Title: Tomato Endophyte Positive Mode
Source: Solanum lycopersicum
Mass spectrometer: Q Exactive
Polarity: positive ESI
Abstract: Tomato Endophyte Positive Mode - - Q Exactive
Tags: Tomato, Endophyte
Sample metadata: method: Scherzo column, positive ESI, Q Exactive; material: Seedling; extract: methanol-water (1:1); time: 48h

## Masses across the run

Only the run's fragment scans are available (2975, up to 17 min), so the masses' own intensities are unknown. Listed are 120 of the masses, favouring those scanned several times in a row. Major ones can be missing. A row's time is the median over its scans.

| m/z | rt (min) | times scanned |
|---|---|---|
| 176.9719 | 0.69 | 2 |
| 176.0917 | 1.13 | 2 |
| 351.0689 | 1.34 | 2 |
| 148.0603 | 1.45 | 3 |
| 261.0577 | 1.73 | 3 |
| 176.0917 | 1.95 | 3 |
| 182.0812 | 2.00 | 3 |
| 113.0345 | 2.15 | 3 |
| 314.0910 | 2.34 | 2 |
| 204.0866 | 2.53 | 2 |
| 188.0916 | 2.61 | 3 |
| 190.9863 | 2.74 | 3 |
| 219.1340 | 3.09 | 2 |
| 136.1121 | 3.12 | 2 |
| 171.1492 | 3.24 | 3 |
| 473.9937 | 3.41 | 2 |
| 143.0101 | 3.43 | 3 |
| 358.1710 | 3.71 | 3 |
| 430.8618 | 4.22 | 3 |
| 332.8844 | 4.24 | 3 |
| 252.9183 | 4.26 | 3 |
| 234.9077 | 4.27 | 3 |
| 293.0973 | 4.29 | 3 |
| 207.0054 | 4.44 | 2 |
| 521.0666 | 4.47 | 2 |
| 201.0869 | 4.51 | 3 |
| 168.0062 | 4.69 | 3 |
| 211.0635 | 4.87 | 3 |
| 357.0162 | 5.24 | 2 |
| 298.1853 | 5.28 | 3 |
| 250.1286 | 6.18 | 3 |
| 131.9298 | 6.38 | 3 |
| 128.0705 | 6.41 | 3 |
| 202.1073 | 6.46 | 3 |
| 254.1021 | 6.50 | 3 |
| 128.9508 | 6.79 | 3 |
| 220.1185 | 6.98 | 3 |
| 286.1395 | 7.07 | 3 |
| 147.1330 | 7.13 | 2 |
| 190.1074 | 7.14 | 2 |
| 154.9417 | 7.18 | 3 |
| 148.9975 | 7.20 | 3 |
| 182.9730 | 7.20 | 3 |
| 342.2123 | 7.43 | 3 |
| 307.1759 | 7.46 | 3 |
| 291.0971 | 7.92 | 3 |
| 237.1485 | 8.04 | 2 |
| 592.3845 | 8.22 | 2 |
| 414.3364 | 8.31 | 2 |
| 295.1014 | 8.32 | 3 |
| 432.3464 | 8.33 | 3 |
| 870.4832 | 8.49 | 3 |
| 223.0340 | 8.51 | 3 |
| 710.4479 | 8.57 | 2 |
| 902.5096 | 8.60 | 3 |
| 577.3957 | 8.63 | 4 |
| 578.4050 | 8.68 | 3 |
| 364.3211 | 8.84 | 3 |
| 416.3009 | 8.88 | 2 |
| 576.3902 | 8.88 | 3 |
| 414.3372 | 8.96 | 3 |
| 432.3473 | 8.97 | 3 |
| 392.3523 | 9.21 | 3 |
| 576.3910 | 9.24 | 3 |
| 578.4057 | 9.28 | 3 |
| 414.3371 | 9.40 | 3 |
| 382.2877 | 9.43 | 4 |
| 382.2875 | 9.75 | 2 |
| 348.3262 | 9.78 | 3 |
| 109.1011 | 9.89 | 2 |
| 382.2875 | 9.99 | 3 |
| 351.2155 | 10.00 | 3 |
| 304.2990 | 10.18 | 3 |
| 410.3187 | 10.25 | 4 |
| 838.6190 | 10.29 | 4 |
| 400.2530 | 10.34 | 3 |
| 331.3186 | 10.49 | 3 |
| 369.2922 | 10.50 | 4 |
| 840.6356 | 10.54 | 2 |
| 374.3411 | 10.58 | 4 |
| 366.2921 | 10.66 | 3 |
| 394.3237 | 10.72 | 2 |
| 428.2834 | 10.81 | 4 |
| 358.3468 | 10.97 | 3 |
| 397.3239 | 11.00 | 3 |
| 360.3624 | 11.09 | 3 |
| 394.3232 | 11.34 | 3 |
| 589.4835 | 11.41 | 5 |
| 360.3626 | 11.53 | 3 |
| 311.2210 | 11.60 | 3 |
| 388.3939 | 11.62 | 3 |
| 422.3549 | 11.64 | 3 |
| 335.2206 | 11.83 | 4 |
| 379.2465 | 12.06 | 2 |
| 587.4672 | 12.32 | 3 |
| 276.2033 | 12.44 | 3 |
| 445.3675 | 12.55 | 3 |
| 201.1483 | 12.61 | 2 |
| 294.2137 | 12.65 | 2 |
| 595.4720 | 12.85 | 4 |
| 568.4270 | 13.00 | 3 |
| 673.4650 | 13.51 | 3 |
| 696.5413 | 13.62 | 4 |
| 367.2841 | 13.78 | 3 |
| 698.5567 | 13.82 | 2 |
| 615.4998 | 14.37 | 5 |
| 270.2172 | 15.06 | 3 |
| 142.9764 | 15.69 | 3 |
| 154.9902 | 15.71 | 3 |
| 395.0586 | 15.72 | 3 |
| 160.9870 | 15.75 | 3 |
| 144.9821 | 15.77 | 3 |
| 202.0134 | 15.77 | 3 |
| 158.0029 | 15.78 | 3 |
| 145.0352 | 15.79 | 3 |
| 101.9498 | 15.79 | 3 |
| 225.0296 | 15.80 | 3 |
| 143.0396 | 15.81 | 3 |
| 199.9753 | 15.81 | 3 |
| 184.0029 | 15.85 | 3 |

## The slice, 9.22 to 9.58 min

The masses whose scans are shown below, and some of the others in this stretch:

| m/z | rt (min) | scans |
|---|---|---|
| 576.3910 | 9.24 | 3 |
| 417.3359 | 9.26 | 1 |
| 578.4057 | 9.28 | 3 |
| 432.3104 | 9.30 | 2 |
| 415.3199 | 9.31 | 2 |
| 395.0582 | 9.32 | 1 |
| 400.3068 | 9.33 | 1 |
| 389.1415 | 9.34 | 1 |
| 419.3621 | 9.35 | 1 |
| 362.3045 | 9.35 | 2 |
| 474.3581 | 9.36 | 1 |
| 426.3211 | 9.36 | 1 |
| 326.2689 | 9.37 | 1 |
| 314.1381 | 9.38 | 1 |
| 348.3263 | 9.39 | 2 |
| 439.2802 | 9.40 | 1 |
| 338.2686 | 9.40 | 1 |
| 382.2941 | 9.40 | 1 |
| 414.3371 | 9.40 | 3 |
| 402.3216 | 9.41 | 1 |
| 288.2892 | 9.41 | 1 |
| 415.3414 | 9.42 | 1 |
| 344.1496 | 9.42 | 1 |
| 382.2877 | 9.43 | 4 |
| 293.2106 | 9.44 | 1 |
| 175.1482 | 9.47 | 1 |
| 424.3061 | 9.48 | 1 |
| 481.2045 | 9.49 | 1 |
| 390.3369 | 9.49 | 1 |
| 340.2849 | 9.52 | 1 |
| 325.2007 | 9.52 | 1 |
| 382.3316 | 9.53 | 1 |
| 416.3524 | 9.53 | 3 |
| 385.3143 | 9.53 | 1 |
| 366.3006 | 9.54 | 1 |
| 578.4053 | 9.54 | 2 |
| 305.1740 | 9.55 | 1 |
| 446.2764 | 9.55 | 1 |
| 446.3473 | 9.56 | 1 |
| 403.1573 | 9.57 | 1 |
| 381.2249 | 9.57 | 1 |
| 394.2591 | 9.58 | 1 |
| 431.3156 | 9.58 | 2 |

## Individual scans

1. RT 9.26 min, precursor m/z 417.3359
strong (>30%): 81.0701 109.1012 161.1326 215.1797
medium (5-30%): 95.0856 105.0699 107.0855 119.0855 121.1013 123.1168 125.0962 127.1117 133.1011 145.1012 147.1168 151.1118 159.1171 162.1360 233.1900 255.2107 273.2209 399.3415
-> Fragments with one fitting formula: 161.1326 C12H17+, 159.1171 C12H15+, 151.1118 C10H15O+, 147.1168 C11H15+, 145.1012 C11H13+, 133.1011 C10H13+, 127.1117 C8H15O+, 125.0962 C8H13O+, 123.1168 C9H15+, 121.1013 C9H13+, 119.0855 C9H11+, 109.1012 C8H13+, 107.0855 C8H11+, 105.0699 C8H9+, 95.0856 C7H11+, 81.0701 C6H9+. No confident formula. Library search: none.

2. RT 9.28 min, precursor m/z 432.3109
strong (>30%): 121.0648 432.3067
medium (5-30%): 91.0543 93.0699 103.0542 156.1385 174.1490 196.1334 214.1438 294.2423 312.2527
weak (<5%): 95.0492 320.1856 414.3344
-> Candidate ion formulas, none certain: C26H42NO4+, score 0.88. If C26H42NO4+: assigned ions: 312.2527 C18H34NO3+, 294.2423 C18H32NO2+, 214.1438 C11H20NO3+, 196.1334 C11H18NO2+, 174.1490 C9H20NO2+, 156.1385 C9H18NO+, 121.0648 C8H9O+, 103.0542 C8H7+, 93.0699 C7H9+, 91.0543 C7H7+. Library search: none.

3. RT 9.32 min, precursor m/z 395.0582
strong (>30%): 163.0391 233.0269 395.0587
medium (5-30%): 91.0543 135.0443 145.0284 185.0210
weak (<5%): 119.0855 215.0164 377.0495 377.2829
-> [M+Na]+ of C15H16O11; best candidate, uncertain: 2-O-caffeoylglucaric acid, O=C(C=Cc1ccc(O)c(O)c1)OC(C(=O)O)C(O)C(O)C(O)C(=O)O. Likely class: Organooxygen compounds.
Peak formulas, by exact mass: 91.0543 C7H7+; 135.0443 C8H7O2+; 145.0284 C9H5O2+; 163.0391 C9H7O3+; 185.0210 C9H6NaO3+; 233.0269 C6H10NaO8+; 377.0495 C15H14NaO10+ (H2O lost); 395.0587 C15H16NaO11+ precursor
Candidates for C15H16O11 [M+Na]+, with the chance of each: 2-O-caffeoylglucaric acid, O=C(C=Cc1ccc(O)c(O)c1)OC(C(=O)O)C(O)C(O)C(O)C(=O)O (59%); O=C(C=Cc1ccc(O)c(O)c1)OC(=O)C(O)C(O)C(O)C(O)C(=O)O (4%); other (37%)

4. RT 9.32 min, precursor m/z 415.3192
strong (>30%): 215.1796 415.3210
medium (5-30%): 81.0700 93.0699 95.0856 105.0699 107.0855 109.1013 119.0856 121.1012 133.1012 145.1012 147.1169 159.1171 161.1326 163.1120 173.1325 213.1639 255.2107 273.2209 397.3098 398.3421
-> Precursor loses H2O to 397.3098. Fragments with one fitting formula: 173.1325 C13H17+, 163.1120 C11H15O+, 161.1326 C12H17+, 159.1171 C12H15+, 147.1169 C11H15+, 145.1012 C11H13+, 133.1012 C10H13+, 121.1012 C9H13+, 119.0856 C9H11+, 109.1013 C8H13+, 107.0855 C8H11+, 105.0699 C8H9+, 95.0856 C7H11+, 93.0699 C7H9+, 81.0700 C6H9+. No confident formula. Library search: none.

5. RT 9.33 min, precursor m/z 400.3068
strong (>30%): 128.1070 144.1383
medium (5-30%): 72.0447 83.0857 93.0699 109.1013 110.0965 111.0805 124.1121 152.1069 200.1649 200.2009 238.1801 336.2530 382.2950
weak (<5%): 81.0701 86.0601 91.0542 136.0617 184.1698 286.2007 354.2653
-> Ion formula probably C22H42NO5+.
Peak formulas, by exact mass: 72.0447 C3H6NO+; 81.0701 C6H9+; 83.0857 C6H11+; 86.0601 C4H8NO+; 91.0542 C7H7+; 93.0699 C7H9+; 109.1013 C8H13+; 110.0965 C7H12N+; 111.0805 C7H11O+; 124.1121 C8H14N+; 128.1070 C7H14NO+; 144.1383 C8H18NO+; 152.1069 C9H14NO+; 184.1698 C11H22NO+; 200.1649 C11H22NO2+; 200.2009 C12H26NO+; 238.1801 C14H24NO2+; 286.2007 C15H28NO4+; 336.2530 C20H34NO3+; 354.2653 C20H36NO4+ (C2H6O lost); 382.2950 C22H40NO4+ (H2O lost)

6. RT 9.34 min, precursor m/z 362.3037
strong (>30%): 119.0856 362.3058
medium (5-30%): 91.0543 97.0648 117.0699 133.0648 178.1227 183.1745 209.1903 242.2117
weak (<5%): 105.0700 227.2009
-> Ion formula probably C23H40NO2+.
Peak formulas, by exact mass: 91.0543 C7H7+; 97.0648 C6H9O+; 117.0699 C9H9+; 119.0856 C9H11+; 133.0648 C9H9O+; 178.1227 C11H16NO+; 183.1745 C12H23O+; 209.1903 C14H25O+; 242.2117 C14H28NO2+; 362.3058 C23H40NO2+ precursor

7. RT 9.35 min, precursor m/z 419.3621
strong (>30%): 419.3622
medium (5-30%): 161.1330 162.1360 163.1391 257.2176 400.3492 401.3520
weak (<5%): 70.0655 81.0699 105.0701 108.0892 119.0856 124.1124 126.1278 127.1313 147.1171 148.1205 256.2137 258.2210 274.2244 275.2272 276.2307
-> Precursor loses H2O to 401.3520. Candidate ion formulas, none certain: C26H47N2O2+, score 0.88. If right, neutral C26H46N2O2, [M+H]+. If C26H47N2O2+: peaks explained: 401.3520 C26H45N2O+, 161.1330 C12H17+, 147.1171 C11H15+, 126.1278 C8H16N+, 124.1124 C8H14N+, 119.0856 C9H11+, 105.0701 C8H9+, 81.0699 C6H9+, 70.0655 C4H8N+. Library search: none.

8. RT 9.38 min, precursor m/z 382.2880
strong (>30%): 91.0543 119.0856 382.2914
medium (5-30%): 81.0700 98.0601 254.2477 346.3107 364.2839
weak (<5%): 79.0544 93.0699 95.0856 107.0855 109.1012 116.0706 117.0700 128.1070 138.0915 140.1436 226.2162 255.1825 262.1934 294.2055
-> Precursor loses HCl to 346.3107. Fragments with one fitting formula: 140.1436 C9H18N+, 138.0915 C8H12NO+, 128.1070 C7H14NO+, 119.0856 C9H11+, 117.0700 C9H9+, 116.0706 C5H10NO2+, 109.1012 C8H13+, 107.0855 C8H11+, 98.0601 C5H8NO+, 95.0856 C7H11+, 93.0699 C7H9+, 91.0543 C7H7+, 81.0700 C6H9+, 79.0544 C6H7+. Possible markers: 91.0543 (benzyl or tropylium). No confident formula. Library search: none.

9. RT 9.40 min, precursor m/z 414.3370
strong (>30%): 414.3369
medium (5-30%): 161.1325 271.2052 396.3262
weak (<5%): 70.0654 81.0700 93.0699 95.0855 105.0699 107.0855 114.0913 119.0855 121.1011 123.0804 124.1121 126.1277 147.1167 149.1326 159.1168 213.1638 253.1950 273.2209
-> Composition C27H44NO2+; not identified further.
Peak formulas, by exact mass: 70.0654 C4H8N+; 81.0700 C6H9+; 93.0699 C7H9+; 95.0855 C7H11+; 105.0699 C8H9+; 107.0855 C8H11+; 114.0913 C6H12NO+; 119.0855 C9H11+; 121.1011 C9H13+; 123.0804 C8H11O+; 124.1121 C8H14N+; 126.1277 C8H16N+; 147.1167 C11H15+; 149.1326 C11H17+; 159.1168 C12H15+; 161.1325 C12H17+; 213.1638 C16H21+; 253.1950 C19H25+; 271.2052 C19H27O+; 273.2209 C19H29O+; 396.3262 C27H42NO+ (H2O lost); 414.3369 C27H44NO2+ precursor

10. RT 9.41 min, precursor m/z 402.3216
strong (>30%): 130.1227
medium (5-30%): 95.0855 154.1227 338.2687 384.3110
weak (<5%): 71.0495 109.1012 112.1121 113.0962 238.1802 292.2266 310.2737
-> Likely formula C22H43NO5 ([M+H]+, ion C22H44NO5+).
Peak formulas, by exact mass: 71.0495 C4H7O+; 95.0855 C7H11+; 112.1121 C7H14N+; 113.0962 C7H13O+; 130.1227 C7H16NO+; 154.1227 C9H16NO+; 338.2687 C20H36NO3+; 384.3110 C22H42NO4+ (H2O lost)

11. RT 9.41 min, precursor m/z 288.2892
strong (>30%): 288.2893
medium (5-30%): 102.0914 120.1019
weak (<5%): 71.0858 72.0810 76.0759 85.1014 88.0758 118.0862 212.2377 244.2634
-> Composition C17H38NO2+; not identified further.
Peak formulas, by exact mass: 71.0858 C5H11+; 76.0759 C3H10NO+; 85.1014 C6H13+; 102.0914 C5H12NO+; 120.1019 C5H14NO2+; 212.2377 C14H30N+ (C3H8O2 lost); 244.2634 C15H34NO+ (C2H4O lost); 288.2893 C17H38NO2+ precursor

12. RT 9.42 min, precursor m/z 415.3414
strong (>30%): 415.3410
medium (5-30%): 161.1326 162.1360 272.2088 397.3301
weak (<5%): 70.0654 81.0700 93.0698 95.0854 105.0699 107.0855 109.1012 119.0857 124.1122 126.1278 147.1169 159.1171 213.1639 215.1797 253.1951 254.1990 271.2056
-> Ion formula probably C27H44NO2+. What was isolated is the M+1 isotope of that ion.

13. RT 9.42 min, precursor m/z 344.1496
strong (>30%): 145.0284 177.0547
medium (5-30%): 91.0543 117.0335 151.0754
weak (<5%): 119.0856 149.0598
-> C19H21NO5, seen as [M+H]+. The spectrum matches n-feruloyl-3-methoxytyramine, COc1cc(C=CC(O)=NCCc2ccc(O)c(OC)c2)ccc1O (MSI level 2). No standard was run, so an isomer is possible.
Peak formulas, by exact mass: 117.0335 C8H5O+; 145.0284 C9H5O2+; 149.0598 C9H9O2+; 151.0754 C9H11O2+; 177.0547 C10H9O3+

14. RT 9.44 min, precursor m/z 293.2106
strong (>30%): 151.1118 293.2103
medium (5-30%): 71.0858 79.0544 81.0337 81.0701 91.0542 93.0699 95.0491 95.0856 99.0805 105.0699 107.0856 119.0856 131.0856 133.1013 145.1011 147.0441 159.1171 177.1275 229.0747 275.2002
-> Composition C18H29O3+; not identified further.
Peak formulas, by exact mass: 71.0858 C5H11+; 79.0544 C6H7+; 81.0337 C5H5O+; 81.0701 C6H9+; 91.0542 C7H7+; 93.0699 C7H9+; 95.0491 C6H7O+; 95.0856 C7H11+; 99.0805 C6H11O+; 105.0699 C8H9+; 107.0856 C8H11+; 119.0856 C9H11+; 131.0856 C10H11+; 133.1013 C10H13+; 145.1011 C11H13+; 147.0441 C9H7O2+; 151.1118 C10H15O+; 159.1171 C12H15+; 177.1275 C12H17O+; 275.2002 C18H27O2+ (H2O lost); 293.2103 C18H29O3+ precursor

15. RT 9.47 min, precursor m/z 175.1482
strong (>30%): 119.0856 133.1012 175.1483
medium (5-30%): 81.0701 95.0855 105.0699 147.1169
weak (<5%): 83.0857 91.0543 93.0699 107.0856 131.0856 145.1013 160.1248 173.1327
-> Composition C13H19+; not identified further.
Peak formulas, by exact mass: 81.0701 C6H9+ (C7H10 lost); 91.0543 C7H7+ (C6H12 lost); 95.0855 C7H11+ (C6H8 lost); 105.0699 C8H9+ (C5H10 lost); 107.0856 C8H11+ (C5H8 lost); 119.0856 C9H11+ (C4H8 lost); 133.1012 C10H13+ (C3H6 lost); 145.1013 C11H13+ (C2H6 lost); 147.1169 C11H15+ (C2H4 lost); 175.1483 C13H19+ precursor
Candidates for C13H20O [M+H-H2O]+, with the chance of each: 2,5,5-trimethyl-1,3,6,7-tetrahydronaphthalen-2-ol, CC1(O)CC=C2C(=CCCC2(C)C)C1 (12%); CC1=CC2=CC(O)CC(C)(C)C2CC1 (in silico) (3%); other (85%)

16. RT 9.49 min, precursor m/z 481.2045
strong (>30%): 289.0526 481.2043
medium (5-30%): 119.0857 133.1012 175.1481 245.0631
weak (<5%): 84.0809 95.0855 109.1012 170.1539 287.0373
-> Likely formula C22H34O10 ([M+Na]+, ion C22H34NaO10+).
Peak formulas, by exact mass: 95.0855 C7H11+; 109.1012 C8H13+; 119.0857 C9H11+; 133.1012 C10H13+; 175.1481 C13H19+; 245.0631 C8H14NaO7+; 289.0526 C9H14NaO9+; 481.2043 C22H34NaO10+ precursor

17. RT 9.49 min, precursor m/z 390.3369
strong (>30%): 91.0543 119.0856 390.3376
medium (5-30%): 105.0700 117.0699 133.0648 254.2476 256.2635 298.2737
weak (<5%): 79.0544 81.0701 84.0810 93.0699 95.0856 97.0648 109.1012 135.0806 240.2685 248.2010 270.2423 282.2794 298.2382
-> Composition C25H44NO2+; not identified further.
Peak formulas, by exact mass: 81.0701 C6H9+; 84.0810 C5H10N+; 91.0543 C7H7+; 105.0700 C8H9+; 117.0699 C9H9+; 119.0856 C9H11+; 133.0648 C9H9O+; 135.0806 C9H11O+; 254.2476 C16H32NO+; 256.2635 C16H34NO+; 270.2423 C16H32NO2+; 298.2737 C18H36NO2+ (C7H8 lost); 390.3376 C25H44NO2+ precursor

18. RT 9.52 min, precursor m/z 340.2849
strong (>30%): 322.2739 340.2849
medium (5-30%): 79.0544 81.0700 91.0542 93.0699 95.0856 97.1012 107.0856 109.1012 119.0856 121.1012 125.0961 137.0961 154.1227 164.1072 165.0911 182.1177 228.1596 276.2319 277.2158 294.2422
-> Composition C20H38NO3+; not identified further.
Peak formulas, by exact mass: 79.0544 C6H7+; 81.0700 C6H9+; 91.0542 C7H7+; 93.0699 C7H9+; 95.0856 C7H11+; 97.1012 C7H13+; 107.0856 C8H11+; 109.1012 C8H13+; 119.0856 C9H11+; 121.1012 C9H13+; 125.0961 C8H13O+; 137.0961 C9H13O+; 154.1227 C9H16NO+; 164.1072 C10H14NO+; 165.0911 C10H13O2+; 182.1177 C10H16NO2+; 228.1596 C12H22NO3+; 276.2319 C18H30NO+; 277.2158 C18H29O2+; 294.2422 C18H32NO2+ (C2H6O lost); 322.2739 C20H36NO2+ (H2O lost); 340.2849 C20H38NO3+ precursor

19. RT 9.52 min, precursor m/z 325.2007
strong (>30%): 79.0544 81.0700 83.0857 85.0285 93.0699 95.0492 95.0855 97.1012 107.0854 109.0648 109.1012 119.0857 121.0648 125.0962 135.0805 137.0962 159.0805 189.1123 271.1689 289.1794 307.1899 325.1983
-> Likely formula C18H28O5 ([M+H]+, ion C18H29O5+).
Peak formulas, by exact mass: 79.0544 C6H7+; 81.0700 C6H9+; 83.0857 C6H11+; 85.0285 C4H5O2+; 93.0699 C7H9+; 95.0492 C6H7O+; 95.0855 C7H11+; 97.1012 C7H13+; 107.0854 C8H11+; 109.0648 C7H9O+; 109.1012 C8H13+; 119.0857 C9H11+; 121.0648 C8H9O+; 125.0962 C8H13O+; 135.0805 C9H11O+; 137.0962 C9H13O+; 159.0805 C11H11O+; 189.1123 C9H17O4+; 271.1689 C18H23O2+ (3 H2O lost); 289.1794 C18H25O3+ (2 H2O lost); 307.1899 C18H27O4+ (H2O lost); 325.1983 C18H29O5+ precursor

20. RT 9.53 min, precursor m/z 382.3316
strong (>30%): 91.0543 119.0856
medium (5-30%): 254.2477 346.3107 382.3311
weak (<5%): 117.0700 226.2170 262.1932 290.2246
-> Composition C23H44NO3+; not identified further.
Peak formulas, by exact mass: 91.0543 C7H7+; 117.0700 C9H9+; 119.0856 C9H11+; 226.2170 C14H28NO+; 254.2477 C16H32NO+; 346.3107 C23H40NO+ (2 H2O lost); 382.3311 C23H44NO3+ precursor

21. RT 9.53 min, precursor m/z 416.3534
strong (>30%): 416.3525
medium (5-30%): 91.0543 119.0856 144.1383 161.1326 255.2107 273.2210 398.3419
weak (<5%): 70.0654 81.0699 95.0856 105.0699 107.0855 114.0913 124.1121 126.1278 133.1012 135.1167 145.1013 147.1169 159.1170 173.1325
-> [M+H]+ of Tomatidine (C27H45NO2); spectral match. CC1CCC2(NC1)OC1CC3C4CCC5CC(O)CCC5(C)C4CCC3(C)C1C2C.
Peak formulas, by exact mass: 70.0654 C4H8N+; 81.0699 C6H9+; 91.0543 C7H7+; 95.0856 C7H11+; 105.0699 C8H9+; 107.0855 C8H11+; 114.0913 C6H12NO+; 119.0856 C9H11+; 124.1121 C8H14N+; 126.1278 C8H16N+; 133.1012 C10H13+; 135.1167 C10H15+; 145.1013 C11H13+; 147.1169 C11H15+; 159.1170 C12H15+; 161.1326 C12H17+; 173.1325 C13H17+; 255.2107 C19H27+; 273.2210 C19H29O+; 398.3419 C27H44NO+ (H2O lost); 416.3525 C27H46NO2+ precursor

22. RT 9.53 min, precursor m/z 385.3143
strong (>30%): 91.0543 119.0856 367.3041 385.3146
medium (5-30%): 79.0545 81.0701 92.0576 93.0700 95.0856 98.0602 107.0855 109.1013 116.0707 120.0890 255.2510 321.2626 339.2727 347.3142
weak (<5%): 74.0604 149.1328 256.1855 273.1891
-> Precursor loses H2O to 367.3041, C2H6O to 339.2727. Fragments with one fitting formula: 149.1328 C11H17+, 119.0856 C9H11+, 116.0707 C5H10NO2+, 109.1013 C8H13+, 107.0855 C8H11+, 98.0602 C5H8NO+, 95.0856 C7H11+, 93.0700 C7H9+, 91.0543 C7H7+, 81.0701 C6H9+, 79.0545 C6H7+, 74.0604 C3H8NO+. Possible markers: 91.0543 (benzyl or tropylium). No confident formula. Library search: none.

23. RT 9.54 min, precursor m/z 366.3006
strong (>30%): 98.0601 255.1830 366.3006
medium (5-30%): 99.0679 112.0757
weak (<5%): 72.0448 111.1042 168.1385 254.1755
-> Ion formula probably C22H40NO3+.
Peak formulas, by exact mass: 98.0601 C5H8NO+; 112.0757 C6H10NO+; 366.3006 C22H40NO3+ precursor

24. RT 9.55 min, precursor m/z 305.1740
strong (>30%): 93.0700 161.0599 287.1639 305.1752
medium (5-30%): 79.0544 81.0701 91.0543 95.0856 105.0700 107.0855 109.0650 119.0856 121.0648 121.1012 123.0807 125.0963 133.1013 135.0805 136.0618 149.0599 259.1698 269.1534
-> Composition C18H25O4+; not identified further.
Peak formulas, by exact mass: 79.0544 C6H7+; 81.0701 C6H9+; 91.0543 C7H7+; 93.0700 C7H9+; 95.0856 C7H11+; 105.0700 C8H9+; 107.0855 C8H11+; 109.0650 C7H9O+; 119.0856 C9H11+; 121.0648 C8H9O+; 121.1012 C9H13+; 123.0807 C8H11O+; 125.0963 C8H13O+; 133.1013 C10H13+; 135.0805 C9H11O+; 149.0599 C9H9O2+; 161.0599 C10H9O2+; 259.1698 C17H23O2+ (CH2O2 lost); 269.1534 C18H21O2+ (2 H2O lost); 287.1639 C18H23O3+ (H2O lost); 305.1752 C18H25O4+ precursor

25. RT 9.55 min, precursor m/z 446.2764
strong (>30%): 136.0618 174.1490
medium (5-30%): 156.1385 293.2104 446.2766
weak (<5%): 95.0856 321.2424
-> Ion formula probably C23H36N5O4+. Another ion of the same compound would help confirm this.
Peak formulas, by exact mass: 136.0618 C5H6N5+; 156.1385 C9H18NO+; 174.1490 C9H20NO2+; 293.2104 C18H29O3+; 446.2766 C23H36N5O4+ precursor

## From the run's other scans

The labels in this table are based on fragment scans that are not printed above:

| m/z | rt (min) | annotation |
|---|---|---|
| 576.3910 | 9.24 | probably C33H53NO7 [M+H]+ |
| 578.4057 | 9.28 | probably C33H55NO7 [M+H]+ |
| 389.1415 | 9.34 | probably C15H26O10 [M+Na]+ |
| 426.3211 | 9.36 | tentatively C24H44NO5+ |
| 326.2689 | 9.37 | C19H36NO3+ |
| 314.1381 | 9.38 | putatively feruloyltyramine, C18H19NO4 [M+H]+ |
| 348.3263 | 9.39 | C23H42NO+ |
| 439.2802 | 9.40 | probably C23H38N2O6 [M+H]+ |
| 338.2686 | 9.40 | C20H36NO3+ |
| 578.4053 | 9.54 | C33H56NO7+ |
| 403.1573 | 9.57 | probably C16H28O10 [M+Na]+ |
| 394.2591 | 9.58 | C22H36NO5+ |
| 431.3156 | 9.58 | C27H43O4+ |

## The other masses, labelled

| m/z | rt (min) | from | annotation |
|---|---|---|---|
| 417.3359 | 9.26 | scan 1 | unknown |
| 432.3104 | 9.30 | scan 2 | unknown |
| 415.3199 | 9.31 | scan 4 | unknown |
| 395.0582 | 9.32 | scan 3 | tentatively 2-O-caffeoylglucaric acid, C15H16O11 [M+Na]+ |
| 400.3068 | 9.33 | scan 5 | tentatively C22H42NO5+ |
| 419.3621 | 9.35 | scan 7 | unknown |
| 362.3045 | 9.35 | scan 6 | tentatively C23H40NO2+ |
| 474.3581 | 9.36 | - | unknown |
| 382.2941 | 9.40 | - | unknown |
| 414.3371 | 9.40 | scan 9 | C27H44NO2+ |
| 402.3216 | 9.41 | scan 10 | probably C22H43NO5 [M+H]+ |
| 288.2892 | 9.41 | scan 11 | C17H38NO2+ |
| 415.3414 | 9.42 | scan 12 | perhaps an isotope peak of C27H44NO2+ |
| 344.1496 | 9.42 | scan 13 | putatively n-feruloyl-3-methoxytyramine, C19H21NO5 [M+H]+ |
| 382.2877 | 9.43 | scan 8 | unknown |
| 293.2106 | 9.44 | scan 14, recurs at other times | C18H29O3+ (perhaps background, or a peak's tail) |
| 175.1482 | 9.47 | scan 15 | C13H19+ |
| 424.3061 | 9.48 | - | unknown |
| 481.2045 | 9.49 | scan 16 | probably C22H34O10 [M+Na]+ |
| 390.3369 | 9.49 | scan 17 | C25H44NO2+ |
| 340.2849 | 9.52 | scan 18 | C20H38NO3+ |
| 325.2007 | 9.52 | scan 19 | probably C18H28O5 [M+H]+ |
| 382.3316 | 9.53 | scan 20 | C23H44NO3+ |
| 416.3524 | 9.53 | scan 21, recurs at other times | putatively Tomatidine, C27H45NO2 [M+H]+ (perhaps background, or a peak's tail) |
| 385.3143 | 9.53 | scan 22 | unknown |
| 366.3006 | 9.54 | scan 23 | tentatively C22H40NO3+ |
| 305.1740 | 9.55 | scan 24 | C18H25O4+ |
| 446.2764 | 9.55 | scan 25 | tentatively C23H36N5O4+ |
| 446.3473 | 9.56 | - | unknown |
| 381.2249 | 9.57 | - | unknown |